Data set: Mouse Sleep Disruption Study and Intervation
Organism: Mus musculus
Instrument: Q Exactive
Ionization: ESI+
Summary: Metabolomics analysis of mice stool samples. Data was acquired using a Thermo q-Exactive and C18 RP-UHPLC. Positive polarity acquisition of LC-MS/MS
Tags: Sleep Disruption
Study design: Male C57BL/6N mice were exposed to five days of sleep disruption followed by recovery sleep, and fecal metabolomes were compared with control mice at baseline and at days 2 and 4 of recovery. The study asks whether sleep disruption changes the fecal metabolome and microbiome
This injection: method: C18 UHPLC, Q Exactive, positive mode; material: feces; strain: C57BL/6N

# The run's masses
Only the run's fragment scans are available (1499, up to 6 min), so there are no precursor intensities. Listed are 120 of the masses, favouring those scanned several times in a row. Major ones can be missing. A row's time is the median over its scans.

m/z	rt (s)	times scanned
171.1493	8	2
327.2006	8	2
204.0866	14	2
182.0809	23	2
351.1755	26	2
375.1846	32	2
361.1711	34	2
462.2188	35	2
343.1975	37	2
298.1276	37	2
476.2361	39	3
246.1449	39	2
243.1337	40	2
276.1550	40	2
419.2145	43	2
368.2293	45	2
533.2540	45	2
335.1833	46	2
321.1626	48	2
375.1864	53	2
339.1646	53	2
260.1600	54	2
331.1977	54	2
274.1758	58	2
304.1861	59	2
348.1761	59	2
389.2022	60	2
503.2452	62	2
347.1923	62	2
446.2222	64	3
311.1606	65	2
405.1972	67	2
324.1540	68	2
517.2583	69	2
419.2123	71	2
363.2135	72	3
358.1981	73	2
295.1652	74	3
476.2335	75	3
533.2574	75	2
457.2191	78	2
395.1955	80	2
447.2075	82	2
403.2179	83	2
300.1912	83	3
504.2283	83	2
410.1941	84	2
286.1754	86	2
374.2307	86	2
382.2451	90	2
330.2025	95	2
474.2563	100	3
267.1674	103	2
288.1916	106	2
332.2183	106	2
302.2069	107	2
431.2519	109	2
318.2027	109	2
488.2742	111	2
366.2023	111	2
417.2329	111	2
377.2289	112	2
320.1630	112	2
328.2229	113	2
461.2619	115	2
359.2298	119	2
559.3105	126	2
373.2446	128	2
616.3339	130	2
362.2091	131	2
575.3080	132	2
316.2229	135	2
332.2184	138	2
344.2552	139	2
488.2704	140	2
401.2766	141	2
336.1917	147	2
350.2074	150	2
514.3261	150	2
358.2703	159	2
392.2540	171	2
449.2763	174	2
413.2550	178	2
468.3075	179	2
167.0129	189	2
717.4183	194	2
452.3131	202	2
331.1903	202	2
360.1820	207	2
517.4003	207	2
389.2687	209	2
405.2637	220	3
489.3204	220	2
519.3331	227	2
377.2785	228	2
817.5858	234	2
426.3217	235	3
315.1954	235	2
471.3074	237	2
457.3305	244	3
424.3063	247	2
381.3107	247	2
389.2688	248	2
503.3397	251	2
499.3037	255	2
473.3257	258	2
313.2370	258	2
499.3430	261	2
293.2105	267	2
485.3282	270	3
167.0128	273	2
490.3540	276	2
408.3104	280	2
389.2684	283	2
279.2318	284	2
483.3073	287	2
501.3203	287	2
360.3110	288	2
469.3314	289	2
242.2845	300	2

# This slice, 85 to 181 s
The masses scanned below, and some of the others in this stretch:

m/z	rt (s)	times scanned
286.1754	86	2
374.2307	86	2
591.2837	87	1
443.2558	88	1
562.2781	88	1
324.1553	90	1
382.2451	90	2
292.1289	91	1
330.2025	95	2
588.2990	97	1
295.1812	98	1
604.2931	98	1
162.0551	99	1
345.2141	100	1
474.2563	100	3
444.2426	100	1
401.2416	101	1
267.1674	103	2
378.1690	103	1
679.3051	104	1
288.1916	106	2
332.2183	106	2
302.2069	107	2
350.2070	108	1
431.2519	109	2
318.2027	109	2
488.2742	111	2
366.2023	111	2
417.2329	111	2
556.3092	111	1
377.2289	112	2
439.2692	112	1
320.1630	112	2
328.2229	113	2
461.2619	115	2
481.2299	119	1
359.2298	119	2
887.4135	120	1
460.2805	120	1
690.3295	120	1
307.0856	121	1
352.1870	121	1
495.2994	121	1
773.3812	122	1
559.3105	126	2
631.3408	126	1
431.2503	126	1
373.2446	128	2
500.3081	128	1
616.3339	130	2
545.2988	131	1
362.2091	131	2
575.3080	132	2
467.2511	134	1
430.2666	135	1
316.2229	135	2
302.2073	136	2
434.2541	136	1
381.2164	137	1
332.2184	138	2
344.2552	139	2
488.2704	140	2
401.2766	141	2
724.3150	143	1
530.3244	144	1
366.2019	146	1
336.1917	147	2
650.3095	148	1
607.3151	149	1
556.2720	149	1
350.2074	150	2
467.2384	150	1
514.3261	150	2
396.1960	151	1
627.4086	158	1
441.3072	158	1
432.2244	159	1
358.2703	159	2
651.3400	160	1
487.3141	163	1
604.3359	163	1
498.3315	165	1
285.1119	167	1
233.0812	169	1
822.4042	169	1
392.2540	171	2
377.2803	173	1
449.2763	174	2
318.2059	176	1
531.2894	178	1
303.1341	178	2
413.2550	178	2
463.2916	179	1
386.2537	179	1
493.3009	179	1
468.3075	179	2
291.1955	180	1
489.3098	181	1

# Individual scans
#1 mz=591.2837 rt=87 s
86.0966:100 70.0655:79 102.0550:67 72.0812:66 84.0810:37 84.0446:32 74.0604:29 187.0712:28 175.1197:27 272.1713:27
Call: By mass alone: 102.0550 C4H8NO2+, 86.0966 C5H12N+, 84.0810 C5H10N+, 72.0812 C4H10N+, 70.0655 C4H8N+. Commonly read as 86.0966 (leucine or isoleucine immonium), 84.0810 (lysine or pipecolate immonium), 70.0655 (proline immonium), though other structures fit. Formula: undetermined. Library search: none.

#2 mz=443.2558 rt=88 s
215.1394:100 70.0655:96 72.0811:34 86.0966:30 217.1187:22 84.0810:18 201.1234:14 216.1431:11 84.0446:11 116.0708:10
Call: By mass alone: 86.0966 C5H12N+, 84.0810 C5H10N+, 84.0446 C4H6NO+, 72.0811 C4H10N+, 70.0655 C4H8N+. Commonly read as 86.0966 (leucine or isoleucine immonium), 84.0810 (lysine or pipecolate immonium), 70.0655 (proline immonium), though other structures fit. Formula: undetermined. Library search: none.

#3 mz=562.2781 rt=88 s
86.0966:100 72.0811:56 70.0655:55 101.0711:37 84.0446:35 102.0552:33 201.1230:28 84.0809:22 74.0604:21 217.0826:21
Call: By mass alone: 101.0711 C4H9N2O+, 86.0966 C5H12N+, 84.0446 C4H6NO+, 72.0811 C4H10N+, 70.0655 C4H8N+. Commonly read as 86.0966 (leucine or isoleucine immonium), 84.0446 (glutamate or glutamine fragment), 70.0655 (proline immonium), though other structures fit. Formula: undetermined. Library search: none.

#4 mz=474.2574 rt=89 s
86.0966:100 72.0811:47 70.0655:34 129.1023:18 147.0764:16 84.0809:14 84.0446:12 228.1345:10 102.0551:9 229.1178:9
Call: Ion formula probably C20H36N5O8+. This scan alone may not settle the call.

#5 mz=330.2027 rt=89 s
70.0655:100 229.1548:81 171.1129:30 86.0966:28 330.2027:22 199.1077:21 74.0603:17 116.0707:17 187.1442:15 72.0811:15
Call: Assigned product ions: 229.1548 C11H21N2O3+, 171.1129 C8H15N2O2+, 70.0655 C4H8N+. C15H28N3O5+; most likely C15H27N3O5 as [M+H]+. No structure assigned.
Structure candidates for C15H27N3O5 [M+H]+, most likely first:
Thr-Ile-Pro, CCC(C)C(NC(=O)C(N)C(C)O)C(=O)N1CCCC1C(=O)O, p=0.18
Thr-Pro-Ile, CCC(C)C(NC(=O)C1CCCN1C(=O)C(N)C(C)O)C(=O)O, p=0.04
none of these, p=0.78

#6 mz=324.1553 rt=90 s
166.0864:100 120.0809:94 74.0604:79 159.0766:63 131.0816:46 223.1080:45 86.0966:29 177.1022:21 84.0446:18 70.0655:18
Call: Peaks explained: 166.0864 C9H12NO2+, 74.0604 C3H8NO+. Likely Thr-Gly-Phe, CC(O)C(N)C(=O)NCC(=O)NC(Cc1ccccc1)C(=O)O or a close isomer (C15H21N3O5, [M+H]+).

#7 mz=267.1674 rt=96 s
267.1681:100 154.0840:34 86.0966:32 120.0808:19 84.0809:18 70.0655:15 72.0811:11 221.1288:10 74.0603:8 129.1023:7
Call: C12H24N2NaO3+; most likely C12H24N2O3 as [M+Na]+. No structure assigned.
Structure candidates for C12H24N2O3 [M+Na]+, most likely first:
Isoleucylisoleucine, CCC(C)C(N)C(=O)NC(C(=O)O)C(C)CC, p=0.06
H-Ile-Leu-OH, CCC(C)C(N)C(=O)NC(CC(C)C)C(=O)O, p=0.04
Leucylleucine, CC(C)CC(N)C(=O)NC(CC(C)C)C(=O)O, p=0.04
none of these, p=0.86

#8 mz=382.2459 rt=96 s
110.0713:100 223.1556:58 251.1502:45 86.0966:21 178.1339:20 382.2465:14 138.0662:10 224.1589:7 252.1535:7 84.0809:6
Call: Peaks explained: 223.1556 C11H19N4O+, 110.0713 C5H8N3+. Tentatively CCC(C)C(NC(=O)C(Cc1cnc[nH]1)NC(=O)C(N)CC(C)C)C(=O)O or a related isomer (C18H31N5O4, [M+H]+).

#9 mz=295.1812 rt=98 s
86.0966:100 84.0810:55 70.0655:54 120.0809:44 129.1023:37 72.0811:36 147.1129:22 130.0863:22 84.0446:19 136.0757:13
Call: By mass alone: 147.1129 C6H15N2O2+, 86.0966 C5H12N+, 84.0810 C5H10N+, 72.0811 C4H10N+, 70.0655 C4H8N+. Commonly read as 86.0966 (leucine or isoleucine immonium), 84.0810 (lysine or pipecolate immonium), 70.0655 (proline immonium), though other structures fit. Ranked ion formulas (unconfirmed): C19H23N2O+ 0.20. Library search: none.

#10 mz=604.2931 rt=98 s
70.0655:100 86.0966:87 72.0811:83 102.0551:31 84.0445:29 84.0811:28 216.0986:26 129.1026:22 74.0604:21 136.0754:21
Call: By mass alone: 102.0551 C4H8NO2+, 86.0966 C5H12N+, 84.0445 C4H6NO+, 72.0811 C4H10N+, 70.0655 C4H8N+. Commonly read as 86.0966 (leucine or isoleucine immonium), 84.0445 (glutamate or glutamine fragment), 70.0655 (proline immonium), though other structures fit. Formula: undetermined. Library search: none.

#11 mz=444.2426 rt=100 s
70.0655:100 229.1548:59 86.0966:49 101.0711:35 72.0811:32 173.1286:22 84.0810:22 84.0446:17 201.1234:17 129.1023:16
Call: C19H34N5O7+; most likely C19H33N5O7 as [M+H]+. No structure assigned. This scan alone may not settle the call.

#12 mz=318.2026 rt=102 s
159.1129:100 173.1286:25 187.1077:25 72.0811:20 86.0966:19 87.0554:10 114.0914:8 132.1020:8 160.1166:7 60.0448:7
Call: C14H28N3O5+; most likely C14H27N3O5 as [M+H]+. No structure assigned. Likely class: Carboxylic acids and derivatives.
Structure candidates for C14H27N3O5 [M+H]+, most likely first:
Ser-Val-Ile, CCC(C)C(NC(=O)C(NC(=O)C(N)CO)C(C)C)C(=O)O, p=0.20
Ser-Val-Leu, CC(C)CC(NC(=O)C(NC(=O)C(N)CO)C(C)C)C(=O)O, p=0.15
Ser-Leu-Val, CC(C)CC(NC(=O)C(N)CO)C(=O)NC(C(=O)O)C(C)C, p=0.07
none of these, p=0.58

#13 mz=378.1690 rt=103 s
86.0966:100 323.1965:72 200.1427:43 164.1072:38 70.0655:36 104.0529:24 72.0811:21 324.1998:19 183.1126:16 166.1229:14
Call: By mass alone: 166.1229 C10H16NO+, 164.1072 C10H14NO+, 86.0966 C5H12N+, 72.0811 C4H10N+, 70.0655 C4H8N+. Commonly read as 86.0966 (leucine or isoleucine immonium), 70.0655 (proline immonium), though other structures fit. Formula: undetermined. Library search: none.

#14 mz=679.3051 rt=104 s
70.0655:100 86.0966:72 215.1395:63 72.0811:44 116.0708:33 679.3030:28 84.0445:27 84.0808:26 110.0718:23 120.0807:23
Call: C27H44N8NaO11+; most likely C27H44N8O11 as [M+Na]+. No structure assigned. This ion alone may not settle the call.

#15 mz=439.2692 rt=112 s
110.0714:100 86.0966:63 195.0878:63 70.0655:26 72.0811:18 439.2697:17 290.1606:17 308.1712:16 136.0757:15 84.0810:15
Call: C20H35N6O5+; most likely C20H34N6O5 as [M+H]+. No structure assigned. Likely class: Polypeptides.

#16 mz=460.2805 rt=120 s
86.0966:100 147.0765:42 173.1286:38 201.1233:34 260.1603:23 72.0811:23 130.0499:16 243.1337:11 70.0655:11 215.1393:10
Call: By mass alone: 147.0765 C5H11N2O3+, 130.0499 C5H8NO3+, 86.0966 C5H12N+, 72.0811 C4H10N+, 70.0655 C4H8N+. Commonly read as 86.0966 (leucine or isoleucine immonium), though other structures fit. Ranked ion formulas (unconfirmed): C25H38N3O5+ 0.32. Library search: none.

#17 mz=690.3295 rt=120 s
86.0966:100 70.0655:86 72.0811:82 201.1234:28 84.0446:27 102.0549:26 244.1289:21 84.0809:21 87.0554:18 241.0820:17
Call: C28H48N7O13+; most likely C28H47N7O13 as [M+H]+. No structure assigned. This scan alone may not settle the call.

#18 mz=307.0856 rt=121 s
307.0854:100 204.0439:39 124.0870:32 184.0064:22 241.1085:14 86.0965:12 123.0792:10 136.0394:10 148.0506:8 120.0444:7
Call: Assigned product ions: 204.0439 C6H10N3O3S+, 184.0064 C7H6NO3S+, 124.0870 C6H10N3+. [M+H]+ of C13H14N4O3S, probably Cc1cc(C)nc(NS(=O)(=O)c2ccc(NC=O)cc2)n1.
Structure candidates for C13H14N4O3S [M+H]+, most likely first:
Cc1cc(C)nc(NS(=O)(=O)c2ccc(NC=O)cc2)n1, p=0.72
none of these, p=0.28

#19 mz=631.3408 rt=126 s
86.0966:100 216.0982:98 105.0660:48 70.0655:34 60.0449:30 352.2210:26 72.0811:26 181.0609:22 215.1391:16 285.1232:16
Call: C26H47N8O10+; most likely C26H46N8O10 as [M+H]+. No structure assigned.

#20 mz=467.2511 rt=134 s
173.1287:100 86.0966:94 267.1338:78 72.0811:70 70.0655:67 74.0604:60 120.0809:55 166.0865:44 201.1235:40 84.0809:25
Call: C22H35N4O7+; most likely C22H34N4O7 as [M+H]+. No structure assigned. Likely class: Polypeptides.

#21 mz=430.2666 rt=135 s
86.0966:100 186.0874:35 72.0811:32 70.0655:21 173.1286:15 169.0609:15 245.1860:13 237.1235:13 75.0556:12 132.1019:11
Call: Fragments: 186.0874 C7H12N3O3+, 173.1286 C8H17N2O2+, 169.0609 C7H9N2O3+, 86.0966 C5H12N+, 72.0811 C4H10N+, 70.0655 C4H8N+. C19H36N5O6+; most likely C19H35N5O6 as [M+H]+. No structure assigned.

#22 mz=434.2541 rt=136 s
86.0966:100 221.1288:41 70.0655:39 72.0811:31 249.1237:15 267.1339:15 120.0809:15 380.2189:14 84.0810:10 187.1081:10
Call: By mass alone: 86.0966 C5H12N+, 84.0810 C5H10N+, 72.0811 C4H10N+, 70.0655 C4H8N+. Commonly read as 86.0966 (leucine or isoleucine immonium), 70.0655 (proline immonium), though other structures fit. Formula: undetermined. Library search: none.

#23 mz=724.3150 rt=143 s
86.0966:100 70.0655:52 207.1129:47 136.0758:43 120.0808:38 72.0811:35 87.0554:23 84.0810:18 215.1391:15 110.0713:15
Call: By mass alone: 87.0554 C3H7N2O+, 86.0966 C5H12N+, 84.0810 C5H10N+, 72.0811 C4H10N+, 70.0655 C4H8N+. Commonly read as 86.0966 (leucine or isoleucine immonium), 84.0810 (lysine or pipecolate immonium), 70.0655 (proline immonium), though other structures fit. Formula: undetermined. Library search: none.

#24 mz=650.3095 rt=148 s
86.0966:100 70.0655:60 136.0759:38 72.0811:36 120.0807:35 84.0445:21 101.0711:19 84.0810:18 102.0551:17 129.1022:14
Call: By mass alone: 136.0759 C8H10NO+, 86.0966 C5H12N+, 84.0445 C4H6NO+, 72.0811 C4H10N+, 70.0655 C4H8N+. Commonly read as 136.0759 (tyrosine immonium), 86.0966 (leucine or isoleucine immonium), 84.0445 (glutamate or glutamine fragment), though other structures fit. Formula: undetermined. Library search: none.

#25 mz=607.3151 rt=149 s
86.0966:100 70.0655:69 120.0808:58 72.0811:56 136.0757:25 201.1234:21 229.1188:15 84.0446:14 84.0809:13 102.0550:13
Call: By mass alone: 86.0966 C5H12N+, 84.0809 C5H10N+, 84.0446 C4H6NO+, 72.0811 C4H10N+, 70.0655 C4H8N+. Commonly read as 86.0966 (leucine or isoleucine immonium), 70.0655 (proline immonium), though other structures fit. Formula: undetermined. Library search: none.

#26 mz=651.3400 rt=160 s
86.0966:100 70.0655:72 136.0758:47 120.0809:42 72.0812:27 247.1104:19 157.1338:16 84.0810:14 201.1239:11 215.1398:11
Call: By mass alone: 157.1338 C8H17N2O+, 86.0966 C5H12N+, 84.0810 C5H10N+, 72.0812 C4H10N+, 70.0655 C4H8N+. Commonly read as 86.0966 (leucine or isoleucine immonium), 70.0655 (proline immonium), though other structures fit. Formula: undetermined. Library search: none.

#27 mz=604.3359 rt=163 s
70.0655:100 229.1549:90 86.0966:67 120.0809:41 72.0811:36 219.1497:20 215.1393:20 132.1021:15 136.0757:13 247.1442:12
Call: Composition C30H46N5O8+; not identified further.

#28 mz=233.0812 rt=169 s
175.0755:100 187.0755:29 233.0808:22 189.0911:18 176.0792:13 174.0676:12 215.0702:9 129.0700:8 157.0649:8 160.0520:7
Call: Peaks explained: 215.0702 C13H11O3+, 189.0911 C12H13O2+, 187.0755 C12H11O2+, 175.0755 C11H11O2+. Composition C13H13O4+; not identified further.

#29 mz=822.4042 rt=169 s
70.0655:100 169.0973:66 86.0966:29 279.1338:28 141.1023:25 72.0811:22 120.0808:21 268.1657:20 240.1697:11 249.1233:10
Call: C41H56N7O11+; most likely C41H55N7O11 as [M+H]+. No structure assigned.

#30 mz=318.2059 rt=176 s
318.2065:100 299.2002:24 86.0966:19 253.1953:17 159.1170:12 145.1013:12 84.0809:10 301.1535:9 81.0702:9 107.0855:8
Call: Ion formula probably C19H28NO3+. This spectrum alone may not be enough to confirm it.

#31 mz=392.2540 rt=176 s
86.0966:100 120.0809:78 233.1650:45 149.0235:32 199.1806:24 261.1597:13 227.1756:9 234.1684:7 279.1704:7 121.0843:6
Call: C21H34N3O4+; most likely C21H33N3O4 as [M+H]+. No structure assigned.
Structure candidates for C21H33N3O4 [M+H]+, most likely first:
Ile-Phe-Ile, CCC(C)C(N)C(=O)NC(Cc1ccccc1)C(=O)NC(C(=O)O)C(C)CC, p=0.09
Leu-Phe-Ile, CCC(C)C(NC(=O)C(Cc1ccccc1)NC(=O)C(N)CC(C)C)C(=O)O, p=0.07
Leu-Phe-Leu, CC(C)CC(N)C(=O)NC(Cc1ccccc1)C(=O)NC(CC(C)C)C(=O)O, p=0.05
Ile-Phe-Leu, CCC(C)C(N)C(=O)NC(Cc1ccccc1)C(=O)NC(CC(C)C)C(=O)O, p=0.03
none of these, p=0.76

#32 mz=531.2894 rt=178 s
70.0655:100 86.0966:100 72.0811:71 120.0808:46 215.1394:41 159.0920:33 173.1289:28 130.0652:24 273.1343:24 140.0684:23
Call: Ion formula probably C26H39N6O6+. This scan alone may not settle the call.

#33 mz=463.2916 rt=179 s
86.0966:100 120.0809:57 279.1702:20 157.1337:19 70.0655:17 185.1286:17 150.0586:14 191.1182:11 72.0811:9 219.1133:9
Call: Peaks explained: 279.1702 C15H23N2O3+, 86.0966 C5H12N+. C24H39N4O5+; most likely C24H38N4O5 as [M+H]+. No structure assigned. Likely class: Polypeptides.

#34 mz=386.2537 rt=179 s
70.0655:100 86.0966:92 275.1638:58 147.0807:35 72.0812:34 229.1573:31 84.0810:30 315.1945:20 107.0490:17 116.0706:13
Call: Ion formula probably C20H36NO6+. This spectrum alone may not be enough to confirm it.

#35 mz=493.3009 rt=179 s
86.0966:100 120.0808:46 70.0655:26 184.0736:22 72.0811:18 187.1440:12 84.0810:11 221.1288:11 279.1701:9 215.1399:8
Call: C25H41N4O6+; most likely C25H40N4O6 as [M+H]+. No structure assigned. Likely class: Polypeptides.

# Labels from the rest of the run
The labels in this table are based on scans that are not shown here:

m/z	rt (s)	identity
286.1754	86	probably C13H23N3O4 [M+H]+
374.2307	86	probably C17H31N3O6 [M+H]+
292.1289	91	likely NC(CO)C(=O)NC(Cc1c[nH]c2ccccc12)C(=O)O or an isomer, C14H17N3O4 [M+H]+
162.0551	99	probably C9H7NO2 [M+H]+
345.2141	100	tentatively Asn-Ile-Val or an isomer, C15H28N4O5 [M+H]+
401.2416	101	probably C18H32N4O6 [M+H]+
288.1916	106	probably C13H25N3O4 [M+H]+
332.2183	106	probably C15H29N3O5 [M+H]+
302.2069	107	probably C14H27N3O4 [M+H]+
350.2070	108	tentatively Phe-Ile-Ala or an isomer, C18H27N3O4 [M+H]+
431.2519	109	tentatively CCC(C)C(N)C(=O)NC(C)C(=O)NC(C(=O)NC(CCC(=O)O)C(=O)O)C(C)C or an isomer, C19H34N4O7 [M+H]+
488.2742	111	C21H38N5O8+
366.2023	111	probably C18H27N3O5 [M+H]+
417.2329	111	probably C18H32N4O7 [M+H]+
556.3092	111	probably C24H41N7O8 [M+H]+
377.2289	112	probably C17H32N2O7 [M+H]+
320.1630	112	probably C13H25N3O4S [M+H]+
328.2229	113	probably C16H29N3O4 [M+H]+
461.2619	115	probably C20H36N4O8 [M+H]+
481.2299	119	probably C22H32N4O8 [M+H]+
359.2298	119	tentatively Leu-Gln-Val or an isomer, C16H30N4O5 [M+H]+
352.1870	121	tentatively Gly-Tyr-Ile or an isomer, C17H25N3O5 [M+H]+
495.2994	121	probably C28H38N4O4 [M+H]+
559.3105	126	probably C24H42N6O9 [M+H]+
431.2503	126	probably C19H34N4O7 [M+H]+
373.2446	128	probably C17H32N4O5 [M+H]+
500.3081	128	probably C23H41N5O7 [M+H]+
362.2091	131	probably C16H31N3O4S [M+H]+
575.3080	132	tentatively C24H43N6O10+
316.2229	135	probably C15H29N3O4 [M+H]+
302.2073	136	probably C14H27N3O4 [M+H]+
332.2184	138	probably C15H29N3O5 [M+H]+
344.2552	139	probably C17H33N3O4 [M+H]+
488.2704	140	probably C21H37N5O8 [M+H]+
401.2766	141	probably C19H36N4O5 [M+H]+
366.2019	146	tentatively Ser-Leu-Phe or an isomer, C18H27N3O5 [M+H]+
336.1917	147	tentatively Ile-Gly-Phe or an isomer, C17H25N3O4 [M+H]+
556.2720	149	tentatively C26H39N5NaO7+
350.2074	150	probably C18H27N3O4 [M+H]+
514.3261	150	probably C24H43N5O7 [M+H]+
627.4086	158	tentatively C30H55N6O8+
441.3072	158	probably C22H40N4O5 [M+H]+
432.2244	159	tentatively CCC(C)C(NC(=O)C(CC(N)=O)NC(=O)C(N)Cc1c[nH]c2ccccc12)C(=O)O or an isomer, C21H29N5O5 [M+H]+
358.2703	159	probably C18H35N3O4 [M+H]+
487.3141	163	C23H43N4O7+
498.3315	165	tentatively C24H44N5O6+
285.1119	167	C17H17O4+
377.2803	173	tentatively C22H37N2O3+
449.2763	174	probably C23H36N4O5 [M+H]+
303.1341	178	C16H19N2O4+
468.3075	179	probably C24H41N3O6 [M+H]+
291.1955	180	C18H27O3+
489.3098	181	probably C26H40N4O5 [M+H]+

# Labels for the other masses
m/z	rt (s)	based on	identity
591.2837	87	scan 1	unassigned
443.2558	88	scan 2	unassigned
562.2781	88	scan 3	unassigned
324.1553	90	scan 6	likely Thr-Gly-Phe or an isomer, C15H21N3O5 [M+H]+
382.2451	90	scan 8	tentatively CCC(C)C(NC(=O)C(Cc1cnc[nH]1)NC(=O)C(N)CC(C)C)C(=O)O or an isomer, C18H31N5O4 [M+H]+
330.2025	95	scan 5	probably C15H27N3O5 [M+H]+
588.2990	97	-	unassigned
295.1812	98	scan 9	unassigned
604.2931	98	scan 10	unassigned
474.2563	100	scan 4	tentatively C20H36N5O8+
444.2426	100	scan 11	probably C19H33N5O7 [M+H]+
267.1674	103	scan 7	probably C12H24N2O3 [M+Na]+
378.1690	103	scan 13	unassigned
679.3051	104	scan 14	probably C27H44N8O11 [M+Na]+
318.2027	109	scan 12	probably C14H27N3O5 [M+H]+
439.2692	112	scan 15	probably C20H34N6O5 [M+H]+
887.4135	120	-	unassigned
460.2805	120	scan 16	unassigned
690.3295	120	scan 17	probably C28H47N7O13 [M+H]+
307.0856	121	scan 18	likely Cc1cc(C)nc(NS(=O)(=O)c2ccc(NC=O)cc2)n1, C13H14N4O3S [M+H]+
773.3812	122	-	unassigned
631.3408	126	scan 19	probably C26H46N8O10 [M+H]+
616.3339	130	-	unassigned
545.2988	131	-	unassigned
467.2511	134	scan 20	probably C22H34N4O7 [M+H]+
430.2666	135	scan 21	probably C19H35N5O6 [M+H]+
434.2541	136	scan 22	unassigned
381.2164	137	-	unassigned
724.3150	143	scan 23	unassigned
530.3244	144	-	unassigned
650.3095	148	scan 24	unassigned
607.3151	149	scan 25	unassigned
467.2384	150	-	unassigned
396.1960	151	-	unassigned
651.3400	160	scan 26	unassigned
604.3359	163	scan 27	C30H46N5O8+
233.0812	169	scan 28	C13H13O4+
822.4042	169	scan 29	probably C41H55N7O11 [M+H]+
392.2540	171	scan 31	probably C21H33N3O4 [M+H]+
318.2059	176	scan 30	tentatively C19H28NO3+
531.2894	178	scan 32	tentatively C26H39N6O6+
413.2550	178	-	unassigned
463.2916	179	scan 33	probably C24H38N4O5 [M+H]+
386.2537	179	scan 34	tentatively C20H36NO6+
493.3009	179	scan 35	probably C25H40N4O6 [M+H]+